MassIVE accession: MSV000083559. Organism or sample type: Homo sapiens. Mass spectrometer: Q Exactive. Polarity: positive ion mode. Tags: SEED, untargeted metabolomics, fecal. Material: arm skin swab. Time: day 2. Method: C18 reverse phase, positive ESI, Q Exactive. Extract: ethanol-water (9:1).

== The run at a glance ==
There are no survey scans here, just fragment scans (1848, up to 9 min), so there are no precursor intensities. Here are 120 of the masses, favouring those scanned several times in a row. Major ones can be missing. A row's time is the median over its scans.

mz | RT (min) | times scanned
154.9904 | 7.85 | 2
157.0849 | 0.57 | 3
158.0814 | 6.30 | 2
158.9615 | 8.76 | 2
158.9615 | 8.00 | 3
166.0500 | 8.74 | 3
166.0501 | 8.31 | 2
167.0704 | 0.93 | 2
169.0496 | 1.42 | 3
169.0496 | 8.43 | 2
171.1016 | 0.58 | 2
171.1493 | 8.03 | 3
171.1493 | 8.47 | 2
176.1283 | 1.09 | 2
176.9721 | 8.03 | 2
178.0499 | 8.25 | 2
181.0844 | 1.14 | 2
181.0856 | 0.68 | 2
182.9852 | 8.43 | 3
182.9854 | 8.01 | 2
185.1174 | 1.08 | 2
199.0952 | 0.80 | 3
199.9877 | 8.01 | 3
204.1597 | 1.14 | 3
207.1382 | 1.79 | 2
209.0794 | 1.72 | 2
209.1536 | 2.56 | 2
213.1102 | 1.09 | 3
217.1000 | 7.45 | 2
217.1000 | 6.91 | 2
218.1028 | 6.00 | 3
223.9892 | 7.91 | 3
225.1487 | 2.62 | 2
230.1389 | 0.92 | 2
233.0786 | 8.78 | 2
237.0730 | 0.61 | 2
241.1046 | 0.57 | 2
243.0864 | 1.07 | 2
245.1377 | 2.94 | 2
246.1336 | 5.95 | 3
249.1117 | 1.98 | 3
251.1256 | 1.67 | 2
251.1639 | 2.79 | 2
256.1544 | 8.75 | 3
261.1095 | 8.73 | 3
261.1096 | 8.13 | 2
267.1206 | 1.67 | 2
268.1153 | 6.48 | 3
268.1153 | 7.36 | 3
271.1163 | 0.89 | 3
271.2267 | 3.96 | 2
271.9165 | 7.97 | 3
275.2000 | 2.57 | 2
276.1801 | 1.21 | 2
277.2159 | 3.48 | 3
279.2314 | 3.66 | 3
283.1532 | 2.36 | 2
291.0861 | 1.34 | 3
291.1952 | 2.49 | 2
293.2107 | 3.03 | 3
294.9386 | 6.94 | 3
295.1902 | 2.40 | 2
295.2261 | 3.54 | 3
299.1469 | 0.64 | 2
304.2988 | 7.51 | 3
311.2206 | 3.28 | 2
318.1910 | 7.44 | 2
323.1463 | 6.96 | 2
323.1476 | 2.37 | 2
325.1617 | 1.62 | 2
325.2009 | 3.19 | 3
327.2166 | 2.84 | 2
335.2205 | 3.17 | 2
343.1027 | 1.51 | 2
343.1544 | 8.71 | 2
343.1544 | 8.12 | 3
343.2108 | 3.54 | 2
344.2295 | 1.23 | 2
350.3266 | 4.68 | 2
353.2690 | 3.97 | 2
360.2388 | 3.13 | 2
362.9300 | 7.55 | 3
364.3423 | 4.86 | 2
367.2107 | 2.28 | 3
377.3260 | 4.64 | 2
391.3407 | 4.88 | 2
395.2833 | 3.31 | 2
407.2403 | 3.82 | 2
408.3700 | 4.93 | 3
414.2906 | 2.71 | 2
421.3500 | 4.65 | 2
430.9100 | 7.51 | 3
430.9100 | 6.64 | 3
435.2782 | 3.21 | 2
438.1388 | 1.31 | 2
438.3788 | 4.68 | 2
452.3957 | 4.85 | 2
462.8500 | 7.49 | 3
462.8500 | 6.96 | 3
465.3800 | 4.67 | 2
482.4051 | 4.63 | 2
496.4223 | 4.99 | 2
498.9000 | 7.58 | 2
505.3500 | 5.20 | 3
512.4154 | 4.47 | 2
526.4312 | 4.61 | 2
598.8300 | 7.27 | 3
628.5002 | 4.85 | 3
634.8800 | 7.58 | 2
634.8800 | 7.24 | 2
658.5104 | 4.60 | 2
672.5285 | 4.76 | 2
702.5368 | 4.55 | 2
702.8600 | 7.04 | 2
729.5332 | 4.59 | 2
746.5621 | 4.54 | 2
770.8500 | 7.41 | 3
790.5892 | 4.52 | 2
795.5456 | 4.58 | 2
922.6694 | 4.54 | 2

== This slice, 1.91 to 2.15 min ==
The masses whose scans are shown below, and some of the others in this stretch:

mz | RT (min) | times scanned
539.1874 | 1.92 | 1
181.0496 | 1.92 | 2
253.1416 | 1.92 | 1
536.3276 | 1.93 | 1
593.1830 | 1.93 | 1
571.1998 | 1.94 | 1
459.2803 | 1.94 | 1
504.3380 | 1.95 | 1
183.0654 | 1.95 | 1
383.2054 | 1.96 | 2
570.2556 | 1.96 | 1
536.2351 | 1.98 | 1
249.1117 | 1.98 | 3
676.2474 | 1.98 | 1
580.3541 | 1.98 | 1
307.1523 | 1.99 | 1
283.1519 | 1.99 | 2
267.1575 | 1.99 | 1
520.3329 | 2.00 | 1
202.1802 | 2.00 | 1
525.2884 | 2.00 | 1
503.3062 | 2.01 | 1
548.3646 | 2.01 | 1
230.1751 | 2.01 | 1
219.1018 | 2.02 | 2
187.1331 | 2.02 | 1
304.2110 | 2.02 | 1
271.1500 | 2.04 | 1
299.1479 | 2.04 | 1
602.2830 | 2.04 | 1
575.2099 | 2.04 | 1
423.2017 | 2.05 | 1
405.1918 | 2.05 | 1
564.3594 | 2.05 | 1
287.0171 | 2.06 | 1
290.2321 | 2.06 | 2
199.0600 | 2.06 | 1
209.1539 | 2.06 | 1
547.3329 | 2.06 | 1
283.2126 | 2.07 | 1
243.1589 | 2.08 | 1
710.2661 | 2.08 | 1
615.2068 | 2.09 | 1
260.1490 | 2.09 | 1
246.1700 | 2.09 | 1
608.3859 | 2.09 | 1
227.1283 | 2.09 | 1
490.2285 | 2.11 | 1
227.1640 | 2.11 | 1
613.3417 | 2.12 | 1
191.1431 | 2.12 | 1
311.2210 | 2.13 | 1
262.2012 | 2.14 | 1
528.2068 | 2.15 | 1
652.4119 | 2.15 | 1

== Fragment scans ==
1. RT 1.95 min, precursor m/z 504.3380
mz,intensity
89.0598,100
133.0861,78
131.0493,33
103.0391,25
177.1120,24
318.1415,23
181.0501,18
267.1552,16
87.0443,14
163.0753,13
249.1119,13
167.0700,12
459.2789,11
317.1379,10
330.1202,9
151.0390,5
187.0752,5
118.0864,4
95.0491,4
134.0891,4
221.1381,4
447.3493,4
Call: Tentative composition C22H50NO11+. Estimated probability 0.82.
Peak assignments: 87.0443 C4H7O2+; 89.0598 C4H9O2+; 103.0391 C4H7O3+; 131.0493 C9H7O+; 133.0861 C6H13O3+; 151.0390 C8H7O3+; 163.0753 C10H11O2+; 167.0700 C9H11O3+; 177.1120 C8H17O4+; 181.0501 C9H9O4+; 187.0752 C12H11O2+; 249.1119 C14H17O4+; 318.1415 C10H24NO10+; 459.2789 C20H43O11+ (C2H7N lost)

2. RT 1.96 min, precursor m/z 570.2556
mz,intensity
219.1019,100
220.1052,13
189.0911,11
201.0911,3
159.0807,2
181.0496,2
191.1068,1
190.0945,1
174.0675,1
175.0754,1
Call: Tentatively 5'-Methoxyisolariciresinol 3alpha-O-beta-glucopyranoside, COc1cc2c(cc1O)C(c1cc(OC)c(O)c(OC)c1)C(COC1OC(CO)C(O)C(O)C1O)C(CO)C2 or a related isomer (C27H36O12, [M+NH4]+). Estimated probability 0.53. Likely class: Lignan glycosides.
Peak assignments: 189.0911 C12H13O2+; 219.1019 C13H15O3+
Structure candidates for C27H36O12 [M+NH4]+, most likely first: 5'-Methoxyisolariciresinol 3alpha-O-beta-glucopyranoside, COc1cc2c(cc1O)C(c1cc(OC)c(O)c(OC)c1)C(COC1OC(CO)C(O)C(O)C1O)C(CO)C2 0.18; Lyoniside, COc1cc(C2c3c(cc(OC)c(O)c3OC)CC(CO)C2COC2OCC(O)C(O)C2O)cc(OC)c1O 0.13; not listed 0.69

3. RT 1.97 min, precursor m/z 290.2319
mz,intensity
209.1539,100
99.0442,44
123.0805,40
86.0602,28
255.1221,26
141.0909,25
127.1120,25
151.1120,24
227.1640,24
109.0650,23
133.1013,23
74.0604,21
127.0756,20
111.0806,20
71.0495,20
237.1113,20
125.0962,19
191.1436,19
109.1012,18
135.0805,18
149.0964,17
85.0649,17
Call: Tentative composition C15H32NO4+. Estimated probability 0.81.
Peak assignments: 71.0495 C4H7O+; 85.0649 C5H9O+; 99.0442 C5H7O2+; 109.0650 C7H9O+; 109.1012 C8H13+; 111.0806 C7H11O+; 125.0962 C8H13O+; 127.0756 C7H11O2+; 127.1120 C8H15O+; 133.1013 C10H13+; 135.0805 C9H11O+; 141.0909 C8H13O2+; 149.0964 C10H13O+; 151.1120 C10H15O+; 191.1436 C13H19O+; 209.1539 C13H21O2+; 227.1640 C13H23O3+

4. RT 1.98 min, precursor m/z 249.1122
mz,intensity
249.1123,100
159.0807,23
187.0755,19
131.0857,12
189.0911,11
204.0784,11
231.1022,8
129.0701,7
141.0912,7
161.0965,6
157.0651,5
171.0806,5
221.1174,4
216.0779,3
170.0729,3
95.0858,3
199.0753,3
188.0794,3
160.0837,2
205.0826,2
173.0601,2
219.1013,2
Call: Composition C14H17O4+; not identified further. May be an in-source fragment. Estimated probability 1.00.
Peak assignments: 95.0858 C7H11+; 129.0701 C10H9+; 131.0857 C10H11+; 141.0912 C8H13O2+; 157.0651 C11H9O+ (C3H8O3 lost); 159.0807 C11H11O+ (C3H6O3 lost); 161.0965 C11H13O+ (C3H4O3 lost); 170.0729 C12H10O+•; 171.0806 C12H11O+ (C2H6O3 lost); 173.0601 C11H9O2+ (C3H8O2 lost); 187.0755 C12H11O2+ (C2H6O2 lost); 189.0911 C12H13O2+ (C2H4O2 lost); 199.0753 C13H11O2+; 204.0784 C12H12O3+•; 216.0779 C13H12O3+•; 219.1013 C13H15O3+ (CH2O lost); 221.1174 C13H17O3+ (CO lost); 231.1022 C14H15O3+ (H2O lost); 249.1123 precursor

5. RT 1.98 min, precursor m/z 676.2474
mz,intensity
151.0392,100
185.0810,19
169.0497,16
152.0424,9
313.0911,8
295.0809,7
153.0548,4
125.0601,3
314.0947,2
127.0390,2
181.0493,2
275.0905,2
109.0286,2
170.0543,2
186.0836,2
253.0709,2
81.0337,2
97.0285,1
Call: Likely formula C29H38O17 ([M+NH4]+, ion C29H42NO17+). Estimated probability 0.89. Likely class: Tannins.
Peak assignments: 151.0392 C8H7O3+; 153.0548 C8H9O3+; 169.0497 C8H9O4+; 185.0810 C9H13O4+; 295.0809 C14H15O7+; 313.0911 C14H17O8+

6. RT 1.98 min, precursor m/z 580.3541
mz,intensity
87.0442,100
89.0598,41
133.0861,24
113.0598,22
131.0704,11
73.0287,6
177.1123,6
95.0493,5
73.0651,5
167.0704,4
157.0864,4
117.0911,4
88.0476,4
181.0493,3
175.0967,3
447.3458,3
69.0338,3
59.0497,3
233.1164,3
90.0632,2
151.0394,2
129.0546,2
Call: Tentative composition C24H54NO14+. Estimated probability 0.66.
Peak assignments: 73.0287 C3H5O2+; 73.0651 C4H9O+; 87.0442 C4H7O2+; 89.0598 C4H9O2+; 95.0493 C6H7O+; 113.0598 C6H9O2+; 131.0704 C6H11O3+; 133.0861 C6H13O3+; 157.0864 C8H13O3+; 167.0704 C9H11O3+; 177.1123 C8H17O4+
Structure candidates for C24H50O14 [M+NH4]+, most likely first: OCCOCCOCCOCCOCCOCCOCCOCCOCCOCCOCCOCCOO 0.20; OCCOCCOCCOCCOCCOCCOOCCOCCOCCOCCOCCOCCO 0.04; not listed 0.76

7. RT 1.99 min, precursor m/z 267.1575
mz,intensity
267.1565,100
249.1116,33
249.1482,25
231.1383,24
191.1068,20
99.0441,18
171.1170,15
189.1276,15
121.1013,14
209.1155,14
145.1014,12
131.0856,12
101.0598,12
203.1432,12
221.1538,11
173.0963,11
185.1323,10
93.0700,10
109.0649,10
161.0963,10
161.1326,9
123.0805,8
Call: Precursor loses H2O to 249.1482. Small ions: 161.1326 C12H17+, 145.1014 C11H13+, 131.0856 C10H11+, 121.1013 C9H13+, 93.0700 C7H9+. No formula scored well. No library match.

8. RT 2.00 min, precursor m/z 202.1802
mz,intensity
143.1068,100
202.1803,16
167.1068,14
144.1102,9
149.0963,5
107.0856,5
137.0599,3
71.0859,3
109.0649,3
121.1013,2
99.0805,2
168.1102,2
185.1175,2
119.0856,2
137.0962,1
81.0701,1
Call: [M]+ of C11H24NO2, probably Hexanoylcholine, CCCCCC(=O)OCC[N+](C)(C)C. Estimated probability 0.72. Likely class: Organonitrogen compounds.
Peak assignments: 107.0856 C8H11+; 143.1068 C8H15O2+ (C3H9N lost); 202.1803 precursor
Structure candidates for C11H24NO2 [M]+, most likely first: Hexanoylcholine, CCCCCC(=O)OCC[N+](C)(C)C 0.72; not listed 0.28

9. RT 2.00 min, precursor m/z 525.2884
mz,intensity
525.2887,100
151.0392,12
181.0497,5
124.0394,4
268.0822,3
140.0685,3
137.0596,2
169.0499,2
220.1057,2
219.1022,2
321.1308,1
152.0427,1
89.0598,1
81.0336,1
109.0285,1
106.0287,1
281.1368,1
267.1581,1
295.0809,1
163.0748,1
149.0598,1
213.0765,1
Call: Likely formula C24H44O12 ([M+H]+, ion C24H45O12+). A better scan would help confirm this. Estimated probability 0.71.
Peak assignments: 81.0336 C5H5O+; 89.0598 C4H9O2+; 109.0285 C6H5O2+; 137.0596 C8H9O2+; 149.0598 C9H9O2+; 151.0392 C8H7O3+; 163.0748 C10H11O2+; 169.0499 C8H9O4+; 181.0497 C9H9O4+; 213.0765 C10H13O5+; 219.1022 C13H15O3+; 267.1581 C15H23O4+; 525.2887 precursor

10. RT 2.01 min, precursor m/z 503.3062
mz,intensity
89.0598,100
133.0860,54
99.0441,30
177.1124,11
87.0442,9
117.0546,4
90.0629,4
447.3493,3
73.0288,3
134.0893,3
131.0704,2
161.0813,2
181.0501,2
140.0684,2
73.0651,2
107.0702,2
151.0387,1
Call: undecaethylene glycol, C22H46O12, [M+H]+, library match (level 2). SMILES C(COCCOCCOCCOCCOCCOCCOCCOCCO)OCCOCCO Regioisomers cannot be ruled out by MS2.
Peak assignments: 87.0442 C4H7O2+; 89.0598 C4H9O2+; 107.0702 C4H11O3+; 131.0704 C6H11O3+; 133.0860 C6H13O3+; 177.1124 C8H17O4+

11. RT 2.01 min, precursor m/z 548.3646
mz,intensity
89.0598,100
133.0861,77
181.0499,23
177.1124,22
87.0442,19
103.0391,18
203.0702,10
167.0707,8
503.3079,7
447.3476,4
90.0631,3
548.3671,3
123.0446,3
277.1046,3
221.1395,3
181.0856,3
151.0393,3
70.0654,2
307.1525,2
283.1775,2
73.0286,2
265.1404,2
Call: Likely formula C24H50O12 ([M+NH4]+, ion C24H54NO12+). Estimated probability 0.89. Likely class: Organooxygen compounds.
Peak assignments: 87.0442 C4H7O2+; 89.0598 C4H9O2+; 103.0391 C4H7O3+; 133.0861 C6H13O3+; 167.0707 C9H11O3+; 177.1124 C8H17O4+; 181.0499 C9H9O4+; 203.0702 C12H11O3+; 503.3079 C22H47O12+ (C2H7N lost); 548.3671 precursor

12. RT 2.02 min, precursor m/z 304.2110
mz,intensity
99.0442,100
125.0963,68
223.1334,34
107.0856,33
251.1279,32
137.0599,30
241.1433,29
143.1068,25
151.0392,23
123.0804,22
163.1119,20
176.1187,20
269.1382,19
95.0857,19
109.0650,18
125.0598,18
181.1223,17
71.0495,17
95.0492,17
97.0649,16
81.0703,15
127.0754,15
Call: Likely formula C15H26O5 ([M+NH4]+, ion C15H30NO5+). Another ion of the same compound would help confirm this. Estimated probability 0.71.
Peak assignments: 71.0495 C4H7O+; 81.0703 C6H9+; 95.0492 C6H7O+; 95.0857 C7H11+; 97.0649 C6H9O+; 99.0442 C5H7O2+; 107.0856 C8H11+; 109.0650 C7H9O+; 125.0598 C7H9O2+; 125.0963 C8H13O+; 127.0754 C7H11O2+; 137.0599 C8H9O2+; 143.1068 C8H15O2+; 151.0392 C8H7O3+; 163.1119 C11H15O+; 176.1187 C12H16O+•; 223.1334 C13H19O3+; 241.1433 C13H21O4+

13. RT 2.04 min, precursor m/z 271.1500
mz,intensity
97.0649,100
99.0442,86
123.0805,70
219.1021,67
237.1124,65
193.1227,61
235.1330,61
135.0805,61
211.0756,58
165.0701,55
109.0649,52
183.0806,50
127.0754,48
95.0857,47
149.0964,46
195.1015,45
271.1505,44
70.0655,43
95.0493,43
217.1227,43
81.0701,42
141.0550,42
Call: Small ions: 95.0857 C7H11+, 81.0701 C6H9+, 70.0655 C4H8N+. Tentative formulas, best first: C9H23N2O7+ 0.09. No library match.

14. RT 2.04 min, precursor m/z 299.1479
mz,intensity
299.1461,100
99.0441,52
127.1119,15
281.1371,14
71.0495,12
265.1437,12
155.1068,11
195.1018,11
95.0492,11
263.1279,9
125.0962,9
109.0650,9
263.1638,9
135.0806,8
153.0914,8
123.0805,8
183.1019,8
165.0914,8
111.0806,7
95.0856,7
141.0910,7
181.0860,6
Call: Precursor loses H2O to 281.1371, 2 H2O to 263.1279, C6H10O4 to 153.0914. Tentative formulas, best first: C15H23O6+ 0.87. The first would be C15H22O6 as [M+H]+. If C15H23O6+: assigned product ions: 281.1371 C15H21O5+, 263.1279 C15H19O4+, 195.1018 C11H15O3+, 183.1019 C10H15O3+, 181.0860 C10H13O3+, 165.0914 C10H13O2+, 155.1068 C9H15O2+, 153.0914 C9H13O2+, 141.0910 C8H13O2+, 135.0806 C9H11O+, 127.1119 C8H15O+, 125.0962 C8H13O+, 111.0806 C7H11O+, 109.0650 C7H9O+, 99.0441 C5H7O2+, 95.0856 C7H11+, 95.0492 C6H7O+, 71.0495 C4H7O+. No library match. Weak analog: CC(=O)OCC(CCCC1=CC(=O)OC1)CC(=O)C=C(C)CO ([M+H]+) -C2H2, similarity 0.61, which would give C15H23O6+.

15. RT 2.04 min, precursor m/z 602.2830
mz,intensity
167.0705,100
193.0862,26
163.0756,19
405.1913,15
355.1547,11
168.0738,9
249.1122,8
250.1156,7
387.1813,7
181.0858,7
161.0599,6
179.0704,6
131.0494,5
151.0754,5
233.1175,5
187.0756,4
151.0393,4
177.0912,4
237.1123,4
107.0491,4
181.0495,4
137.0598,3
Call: Tentatively COc1cc(CC(CO)C(COC2OC(CO)C(O)C(O)C2O)Cc2cc(OC)c(O)c(OC)c2)cc(OC)c1O or a related isomer (C28H40O13, [M+NH4]+). Estimated probability 0.51.
Peak assignments: 131.0494 C9H7O+; 151.0393 C8H7O3+; 151.0754 C9H11O2+; 161.0599 C10H9O2+; 163.0756 C10H11O2+; 167.0705 C9H11O3+; 179.0704 C10H11O3+; 181.0858 C10H13O3+; 187.0756 C12H11O2+; 193.0862 C11H13O3+; 233.1175 C14H17O3+; 249.1122 C14H17O4+; 405.1913 C22H29O7+
Structure candidates for C28H40O13 [M+NH4]+, most likely first: COc1cc(CC(CO)C(COC2OC(CO)C(O)C(O)C2O)Cc2cc(OC)c(O)c(OC)c2)cc(OC)c1O 0.23; COCC(Cc1cc(OC)c(O)c(OC)c1)C(COC1OC(CO)C(O)C(O)C1O)Cc1cc(O)c(O)c(OC)c1 0.04; COc1cc(CC(CO)C(CO)Cc2cc(OC)c(OC3OC(CO)C(O)C(O)C3O)c(OC)c2)cc(OC)c1O 0.03; not listed 0.70

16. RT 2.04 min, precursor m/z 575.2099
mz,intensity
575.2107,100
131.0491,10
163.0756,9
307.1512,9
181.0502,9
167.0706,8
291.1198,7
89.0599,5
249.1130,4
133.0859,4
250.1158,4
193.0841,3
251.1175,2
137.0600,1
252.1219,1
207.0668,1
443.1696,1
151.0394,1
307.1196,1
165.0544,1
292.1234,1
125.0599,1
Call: Elutes with scan 2, and the two masses fit one molecule, C27H36O12, as [M+NH4]+ there and [M+Na]+ here. Without that clue: Tentatively Lyoniside, COc1cc(C2c3c(cc(OC)c(O)c3OC)CC(CO)C2COC2OCC(O)C(O)C2O)cc(OC)c1O or a related isomer (C27H36O12, [M+Na]+). Estimated probability 0.55.
Peak assignments: 89.0599 C4H9O2+; 125.0599 C7H9O2+; 131.0491 C9H7O+; 133.0859 C6H13O3+; 137.0600 C8H9O2+; 151.0394 C8H7O3+; 163.0756 C10H11O2+; 165.0544 C9H9O3+; 167.0706 C9H11O3+; 181.0502 C9H9O4+; 193.0841 C9H14NaO3+; 249.1130 C14H17O4+; 291.1198 C14H20NaO5+; 307.1196 C16H19O6+; 307.1512 C15H24NaO5+; 575.2107 precursor
Structure candidates for C27H36O12 [M+Na]+, most likely first: Lyoniside, COc1cc(C2c3c(cc(OC)c(O)c3OC)CC(CO)C2COC2OCC(O)C(O)C2O)cc(OC)c1O 0.18; COc1cc(C2c3c(cc(OC)c(OC4OCC(O)C(O)C4O)c3OC)CC(CO)C2CO)cc(OC)c1O 0.05; not listed 0.77

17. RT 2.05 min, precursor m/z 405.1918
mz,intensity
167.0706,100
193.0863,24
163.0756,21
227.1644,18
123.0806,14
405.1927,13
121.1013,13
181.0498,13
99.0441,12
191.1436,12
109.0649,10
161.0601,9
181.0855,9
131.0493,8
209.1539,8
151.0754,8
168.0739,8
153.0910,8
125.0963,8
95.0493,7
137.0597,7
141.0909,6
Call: Composition C22H29O7+; not identified further. A better scan would help confirm this. Estimated probability 0.97.
Peak assignments: 95.0493 C6H7O+; 99.0441 C5H7O2+; 109.0649 C7H9O+; 121.1013 C9H13+; 125.0963 C8H13O+; 131.0493 C9H7O+; 137.0597 C8H9O2+; 141.0909 C8H13O2+; 151.0754 C9H11O2+; 153.0910 C9H13O2+; 161.0601 C10H9O2+; 163.0756 C10H11O2+; 167.0706 C9H11O3+; 181.0498 C9H9O4+; 181.0855 C10H13O3+; 191.1436 C13H19O+; 193.0863 C11H13O3+; 209.1539 C13H21O2+; 227.1644 C13H23O3+; 405.1927 precursor

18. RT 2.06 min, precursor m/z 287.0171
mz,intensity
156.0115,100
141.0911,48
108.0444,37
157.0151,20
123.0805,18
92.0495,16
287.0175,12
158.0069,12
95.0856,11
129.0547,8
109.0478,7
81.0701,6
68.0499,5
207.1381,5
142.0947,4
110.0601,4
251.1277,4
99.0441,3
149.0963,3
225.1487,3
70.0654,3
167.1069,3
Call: Small ions: 81.0701 C6H9+, 68.0499 C4H6N+. No formula scored well. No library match.

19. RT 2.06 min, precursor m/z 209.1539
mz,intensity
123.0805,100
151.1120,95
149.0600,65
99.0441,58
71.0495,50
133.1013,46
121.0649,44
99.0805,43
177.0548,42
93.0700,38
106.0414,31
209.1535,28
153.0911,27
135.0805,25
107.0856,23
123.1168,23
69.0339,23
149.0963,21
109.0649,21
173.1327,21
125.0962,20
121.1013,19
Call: Likely formula C13H20O2 ([M+H]+, ion C13H21O2+). Estimated probability 0.77.
Peak assignments: 69.0339 C4H5O+; 71.0495 C4H7O+; 93.0700 C7H9+; 99.0441 C5H7O2+; 99.0805 C6H11O+; 106.0414 C7H6O+•; 107.0856 C8H11+; 109.0649 C7H9O+; 121.0649 C8H9O+ (C5H12O lost); 121.1013 C9H13+ (C4H8O2 lost); 123.1168 C9H15+ (C4H6O2 lost); 125.0962 C8H13O+ (C5H8O lost); 133.1013 C10H13+ (C3H8O2 lost); 135.0805 C9H11O+ (C4H10O lost); 149.0963 C10H13O+ (C3H8O lost); 151.1120 C10H15O+ (C3H6O lost); 153.0911 C9H13O2+ (C4H8 lost); 173.1327 C13H17+ (2 H2O lost); 209.1535 precursor
Structure candidates for C13H20O2 [M+H]+, most likely first: CC(=O)C=CC12OC1(C)CCCC2(C)C 0.12; 3,5,5-trimethyl-4-(3-oxobutyl)cyclohex-2-en-1-one, CC(=O)CCC1C(C)=CC(=O)CC1(C)C 0.09; not listed 0.79

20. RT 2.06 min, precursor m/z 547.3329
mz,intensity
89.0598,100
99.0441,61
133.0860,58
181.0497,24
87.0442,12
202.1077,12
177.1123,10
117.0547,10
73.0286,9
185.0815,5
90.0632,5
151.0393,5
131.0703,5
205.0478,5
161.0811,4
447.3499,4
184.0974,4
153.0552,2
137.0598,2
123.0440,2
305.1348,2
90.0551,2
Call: [M+H]+ of C24H50O13, probably dodecaethylene glycol, OCCOCCOCCOCCOCCOCCOCCOCCOCCOCCOCCOCCO. Estimated probability 0.75.
Peak assignments: 73.0286 C3H5O2+; 87.0442 C4H7O2+; 89.0598 C4H9O2+; 99.0441 C5H7O2+; 117.0547 C5H9O3+; 131.0703 C6H11O3+; 133.0860 C6H13O3+; 151.0393 C8H7O3+; 161.0811 C7H13O4+; 177.1123 C8H17O4+; 181.0497 C9H9O4+; 185.0815 C9H13O4+
Structure candidates for C24H50O13 [M+H]+, most likely first: dodecaethylene glycol, OCCOCCOCCOCCOCCOCCOCCOCCOCCOCCOCCOCCO 0.75; not listed 0.25

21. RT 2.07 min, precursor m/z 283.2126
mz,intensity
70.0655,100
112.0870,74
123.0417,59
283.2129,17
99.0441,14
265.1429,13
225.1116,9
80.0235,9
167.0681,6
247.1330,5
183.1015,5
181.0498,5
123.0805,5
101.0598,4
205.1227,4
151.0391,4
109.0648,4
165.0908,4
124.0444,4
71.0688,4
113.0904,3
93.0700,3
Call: Small ions: 80.0235 C3H2N3+, 70.0655 C4H8N+. No formula scored well. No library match.

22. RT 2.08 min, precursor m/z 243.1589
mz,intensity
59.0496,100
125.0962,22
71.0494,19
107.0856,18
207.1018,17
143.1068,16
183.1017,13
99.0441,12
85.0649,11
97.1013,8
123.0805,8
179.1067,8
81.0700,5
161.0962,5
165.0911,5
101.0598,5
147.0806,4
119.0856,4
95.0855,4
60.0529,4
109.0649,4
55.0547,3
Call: Composition C13H23O4+; not identified further. Estimated probability 0.96.
Peak assignments: 59.0496 C3H7O+; 71.0494 C4H7O+; 81.0700 C6H9+; 85.0649 C5H9O+; 97.1013 C7H13+; 99.0441 C5H7O2+; 101.0598 C5H9O2+; 107.0856 C8H11+; 119.0856 C9H11+; 125.0962 C8H13O+; 143.1068 C8H15O2+; 147.0806 C10H11O+; 161.0962 C11H13O+; 165.0911 C10H13O2+; 179.1067 C11H15O2+; 183.1017 C10H15O3+ (C3H8O lost)

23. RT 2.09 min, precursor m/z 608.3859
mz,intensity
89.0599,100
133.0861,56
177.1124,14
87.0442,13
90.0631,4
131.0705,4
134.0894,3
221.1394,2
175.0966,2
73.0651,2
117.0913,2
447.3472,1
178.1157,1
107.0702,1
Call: C26H54O14, [M+NH4]+: HO-PEG13-OH or an isomer (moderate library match). OCCOCCOCCOCCOCCOCCOCCOCCOCCOCCOCCOCCOCCO.
Peak assignments: 73.0651 C4H9O+; 87.0442 C4H7O2+; 89.0599 C4H9O2+; 117.0913 C6H13O2+; 133.0861 C6H13O3+; 177.1124 C8H17O4+; 221.1394 C10H21O5+

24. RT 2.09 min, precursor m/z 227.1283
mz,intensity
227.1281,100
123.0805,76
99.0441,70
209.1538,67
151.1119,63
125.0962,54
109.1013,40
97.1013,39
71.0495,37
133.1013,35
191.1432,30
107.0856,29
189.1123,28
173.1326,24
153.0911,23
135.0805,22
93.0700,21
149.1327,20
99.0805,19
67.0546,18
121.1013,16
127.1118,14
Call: Composition C12H19O4+; not identified further. May be an in-source fragment. Estimated probability 0.98.
Peak assignments: 67.0546 C5H7+; 71.0495 C4H7O+; 93.0700 C7H9+; 97.1013 C7H13+; 99.0441 C5H7O2+; 99.0805 C6H11O+; 107.0856 C8H11+; 109.1013 C8H13+; 121.1013 C9H13+; 125.0962 C8H13O+; 127.1118 C8H15O+; 133.1013 C10H13+ (C2H6O4 lost); 135.0805 C9H11O+ (C3H8O3 lost); 149.1327 C11H17+ (CH2O4 lost); 151.1119 C10H15O+ (C2H4O3 lost); 153.0911 C9H13O2+ (C3H6O2 lost); 189.1123 C9H17O4+ (C3H2 lost); 227.1281 precursor

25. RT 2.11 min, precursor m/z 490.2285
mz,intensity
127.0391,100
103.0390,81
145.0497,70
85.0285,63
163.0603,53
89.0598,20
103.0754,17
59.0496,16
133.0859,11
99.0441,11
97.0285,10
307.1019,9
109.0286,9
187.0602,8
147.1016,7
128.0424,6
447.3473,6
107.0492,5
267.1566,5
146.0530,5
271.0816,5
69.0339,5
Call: Tentatively CC(CCc1ccc(O)cc1)OC1OC(COC(=O)CC(C)(O)CC(=O)O)C(O)C(O)C1O or a related isomer (C22H32O11, [M+NH4]+). Estimated probability 0.51.
Peak assignments: 59.0496 C3H7O+; 69.0339 C4H5O+; 85.0285 C4H5O2+; 89.0598 C4H9O2+; 97.0285 C5H5O2+; 99.0441 C5H7O2+; 103.0390 C4H7O3+; 103.0754 C5H11O2+; 107.0492 C7H7O+; 109.0286 C6H5O2+; 127.0391 C6H7O3+; 133.0859 C6H13O3+; 145.0497 C6H9O4+; 147.1016 C7H15O3+; 163.0603 C6H11O5+; 187.0602 C8H11O5+; 271.0816 C12H15O7+; 307.1019 C12H19O9+
Structure candidates for C22H32O11 [M+NH4]+, most likely first: CC(CCc1ccc(O)cc1)OC1OC(COC(=O)CC(C)(O)CC(=O)O)C(O)C(O)C1O 0.24; not listed 0.76

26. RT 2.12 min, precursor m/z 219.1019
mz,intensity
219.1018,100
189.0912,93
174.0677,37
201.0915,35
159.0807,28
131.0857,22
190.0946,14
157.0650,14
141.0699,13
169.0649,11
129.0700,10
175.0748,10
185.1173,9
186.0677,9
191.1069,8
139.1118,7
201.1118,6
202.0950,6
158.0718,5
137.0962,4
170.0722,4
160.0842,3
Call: Composition C13H15O3+; not identified further. Estimated probability 1.00.
Peak assignments: 129.0700 C10H9+ (C3H6O3 lost); 131.0857 C10H11+ (C3H4O3 lost); 141.0699 C11H9+ (C2H6O3 lost); 157.0650 C11H9O+ (C2H6O2 lost); 159.0807 C11H11O+ (C2H4O2 lost); 169.0649 C12H9O+; 174.0677 C11H10O2+•; 175.0748 C11H11O2+ (C2H4O lost); 189.0912 C12H13O2+ (CH2O lost); 191.1069 C12H15O2+ (CO lost); 201.0915 C13H13O2+ (H2O lost); 219.1018 precursor

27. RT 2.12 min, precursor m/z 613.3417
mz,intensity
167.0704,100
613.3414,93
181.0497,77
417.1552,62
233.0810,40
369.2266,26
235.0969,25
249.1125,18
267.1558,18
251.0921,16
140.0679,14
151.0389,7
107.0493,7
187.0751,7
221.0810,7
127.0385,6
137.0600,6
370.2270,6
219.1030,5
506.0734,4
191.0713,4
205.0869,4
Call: Elutes with scan 23, and together they fit one molecule, C26H54O14, as [M+NH4]+ there and [M+Na]+ here. [M+Na]+ of C26H54O14; best candidate, uncertain: HO-PEG13-OH, OCCOCCOCCOCCOCCOCCOCCOCCOCCOCCOCCOCCOCCO. Another ion of the same compound would help confirm this. Estimated probability 0.67.
Peak assignments: 107.0493 C7H7O+; 127.0385 C6H7O3+; 137.0600 C8H9O2+; 151.0389 C8H7O3+; 167.0704 C9H11O3+; 181.0497 C9H9O4+; 187.0751 C12H11O2+; 191.0713 C11H11O3+; 205.0869 C12H13O3+; 219.1030 C13H15O3+; 221.0810 C12H13O4+; 233.0810 C13H13O4+; 235.0969 C13H15O4+; 249.1125 C14H17O4+; 251.0921 C13H15O5+; 613.3414 precursor

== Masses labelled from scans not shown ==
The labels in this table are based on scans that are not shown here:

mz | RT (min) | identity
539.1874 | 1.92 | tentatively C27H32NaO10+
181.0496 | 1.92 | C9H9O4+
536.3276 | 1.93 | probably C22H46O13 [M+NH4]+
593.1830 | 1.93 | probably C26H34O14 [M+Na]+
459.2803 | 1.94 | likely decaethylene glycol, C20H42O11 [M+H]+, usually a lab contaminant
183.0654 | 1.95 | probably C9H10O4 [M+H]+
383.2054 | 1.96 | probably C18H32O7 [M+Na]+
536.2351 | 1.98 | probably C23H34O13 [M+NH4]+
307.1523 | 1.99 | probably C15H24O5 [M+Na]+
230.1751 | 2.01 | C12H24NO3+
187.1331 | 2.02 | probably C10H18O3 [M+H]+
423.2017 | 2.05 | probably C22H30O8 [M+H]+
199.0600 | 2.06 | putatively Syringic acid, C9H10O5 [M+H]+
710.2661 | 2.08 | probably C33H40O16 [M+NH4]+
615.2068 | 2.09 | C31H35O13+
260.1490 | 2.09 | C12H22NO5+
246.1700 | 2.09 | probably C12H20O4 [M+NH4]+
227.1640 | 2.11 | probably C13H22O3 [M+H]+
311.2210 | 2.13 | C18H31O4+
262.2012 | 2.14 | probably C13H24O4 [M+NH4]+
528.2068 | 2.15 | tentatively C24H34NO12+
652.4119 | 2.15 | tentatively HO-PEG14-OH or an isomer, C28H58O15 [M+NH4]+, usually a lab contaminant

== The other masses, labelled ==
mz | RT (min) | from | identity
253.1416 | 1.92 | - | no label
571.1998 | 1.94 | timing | probably [M+H]+ of the molecule that gives 593.1830 (C26H34O14)
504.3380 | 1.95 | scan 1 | tentatively C22H50NO11+, in a PEG-type series, so probably a contaminant
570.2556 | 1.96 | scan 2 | tentatively 5'-Methoxyisolariciresinol 3alpha-O-beta-glucopyranoside or an isomer, C27H36O12 [M+NH4]+
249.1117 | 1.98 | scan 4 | C14H17O4+
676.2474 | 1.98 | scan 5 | probably C29H38O17 [M+NH4]+
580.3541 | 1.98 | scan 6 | tentatively C24H54NO14+
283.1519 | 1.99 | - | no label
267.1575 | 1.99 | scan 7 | no label
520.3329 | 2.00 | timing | probably [M+NH4]+ of the molecule that gives 503.3062 (putatively undecaethylene glycol), usually a lab contaminant
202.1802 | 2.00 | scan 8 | likely Hexanoylcholine, C11H24NO2 [M]+
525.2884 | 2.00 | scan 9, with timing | probably C24H44O12 [M+H]+, though it may just be [M+Na]+ of the molecule that gives 503.3062 (putatively undecaethylene glycol), usually a lab contaminant
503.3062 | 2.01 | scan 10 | putatively undecaethylene glycol, C22H46O12 [M+H]+, usually a lab contaminant
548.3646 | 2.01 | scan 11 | probably C24H50O12 [M+NH4]+, in a PEG-type series, so probably a contaminant
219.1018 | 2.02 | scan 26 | C13H15O3+
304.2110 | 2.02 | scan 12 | probably C15H26O5 [M+NH4]+
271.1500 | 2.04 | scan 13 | no label
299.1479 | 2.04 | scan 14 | no label
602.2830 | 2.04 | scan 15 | tentatively COc1cc(CC(CO)C(COC2OC(CO)C(O)C(O)C2O)Cc2cc(OC)c(O)c(OC)c2)cc(OC)c1O or an isomer, C28H40O13 [M+NH4]+
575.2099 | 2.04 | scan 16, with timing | tentatively Lyoniside or an isomer, C27H36O12 [M+Na]+, though it may just be [M+Na]+ of the molecule that gives 570.2556 (C27H36O12)
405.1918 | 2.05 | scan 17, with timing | probably [M+H-H2O]+ of the molecule that gives 423.2017 (C22H30O8)
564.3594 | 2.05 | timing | probably [M+NH4]+ of the molecule that gives 547.3329 (likely dodecaethylene glycol), usually a lab contaminant
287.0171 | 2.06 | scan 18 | no label
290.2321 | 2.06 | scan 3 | tentatively C15H32NO4+
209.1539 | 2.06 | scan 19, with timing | probably [M+H-H2O]+ of the molecule that gives 227.1640 (C13H22O3)
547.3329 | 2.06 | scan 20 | likely dodecaethylene glycol, C24H50O13 [M+H]+, usually a lab contaminant
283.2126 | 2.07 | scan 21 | no label
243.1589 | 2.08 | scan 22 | C13H23O4+
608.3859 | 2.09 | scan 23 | tentatively HO-PEG13-OH or an isomer, C26H54O14 [M+NH4]+, usually a lab contaminant
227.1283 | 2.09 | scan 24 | C12H19O4+
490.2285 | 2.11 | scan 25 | tentatively CC(CCc1ccc(O)cc1)OC1OC(COC(=O)CC(C)(O)CC(=O)O)C(O)C(O)C1O or an isomer, C22H32O11 [M+NH4]+
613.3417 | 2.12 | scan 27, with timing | probably [M+Na]+ of the molecule that gives 608.3859 (tentatively HO-PEG13-OH or an isomer), usually a lab contaminant
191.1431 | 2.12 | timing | probably [M+H-2H2O]+ of the molecule that gives 227.1640 (C13H22O3)

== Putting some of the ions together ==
- At 1.93 min, 2 masses probably come from one molecule, C26H34O14: 593.1830 [M+Na]+ and 571.1998 [M+H]+.
- At 2.01 min, 2 masses probably come from one molecule, putatively undecaethylene glycol (C22H46O12), usually a lab contaminant: 503.3062 [M+H]+ and 520.3329 [M+NH4]+.
- At 2.05 min, 2 masses probably come from one molecule, C22H30O8: 423.2017 [M+H]+ and 405.1918 [M+H-H2O]+.
- At 2.06 min, 2 masses probably come from one molecule, likely dodecaethylene glycol (C24H50O13), usually a lab contaminant: 547.3329 [M+H]+ and 564.3594 [M+NH4]+.
- At 2.09 min, 2 masses probably come from one molecule, tentatively HO-PEG13-OH or an isomer (C26H54O14), usually a lab contaminant: 608.3859 [M+NH4]+ and 613.3417 [M+Na]+.
- At 2.11 min, 3 masses probably come from one molecule, C13H22O3: 227.1640 [M+H]+, 209.1539 [M+H-H2O]+ and 191.1431 [M+H-2H2O]+.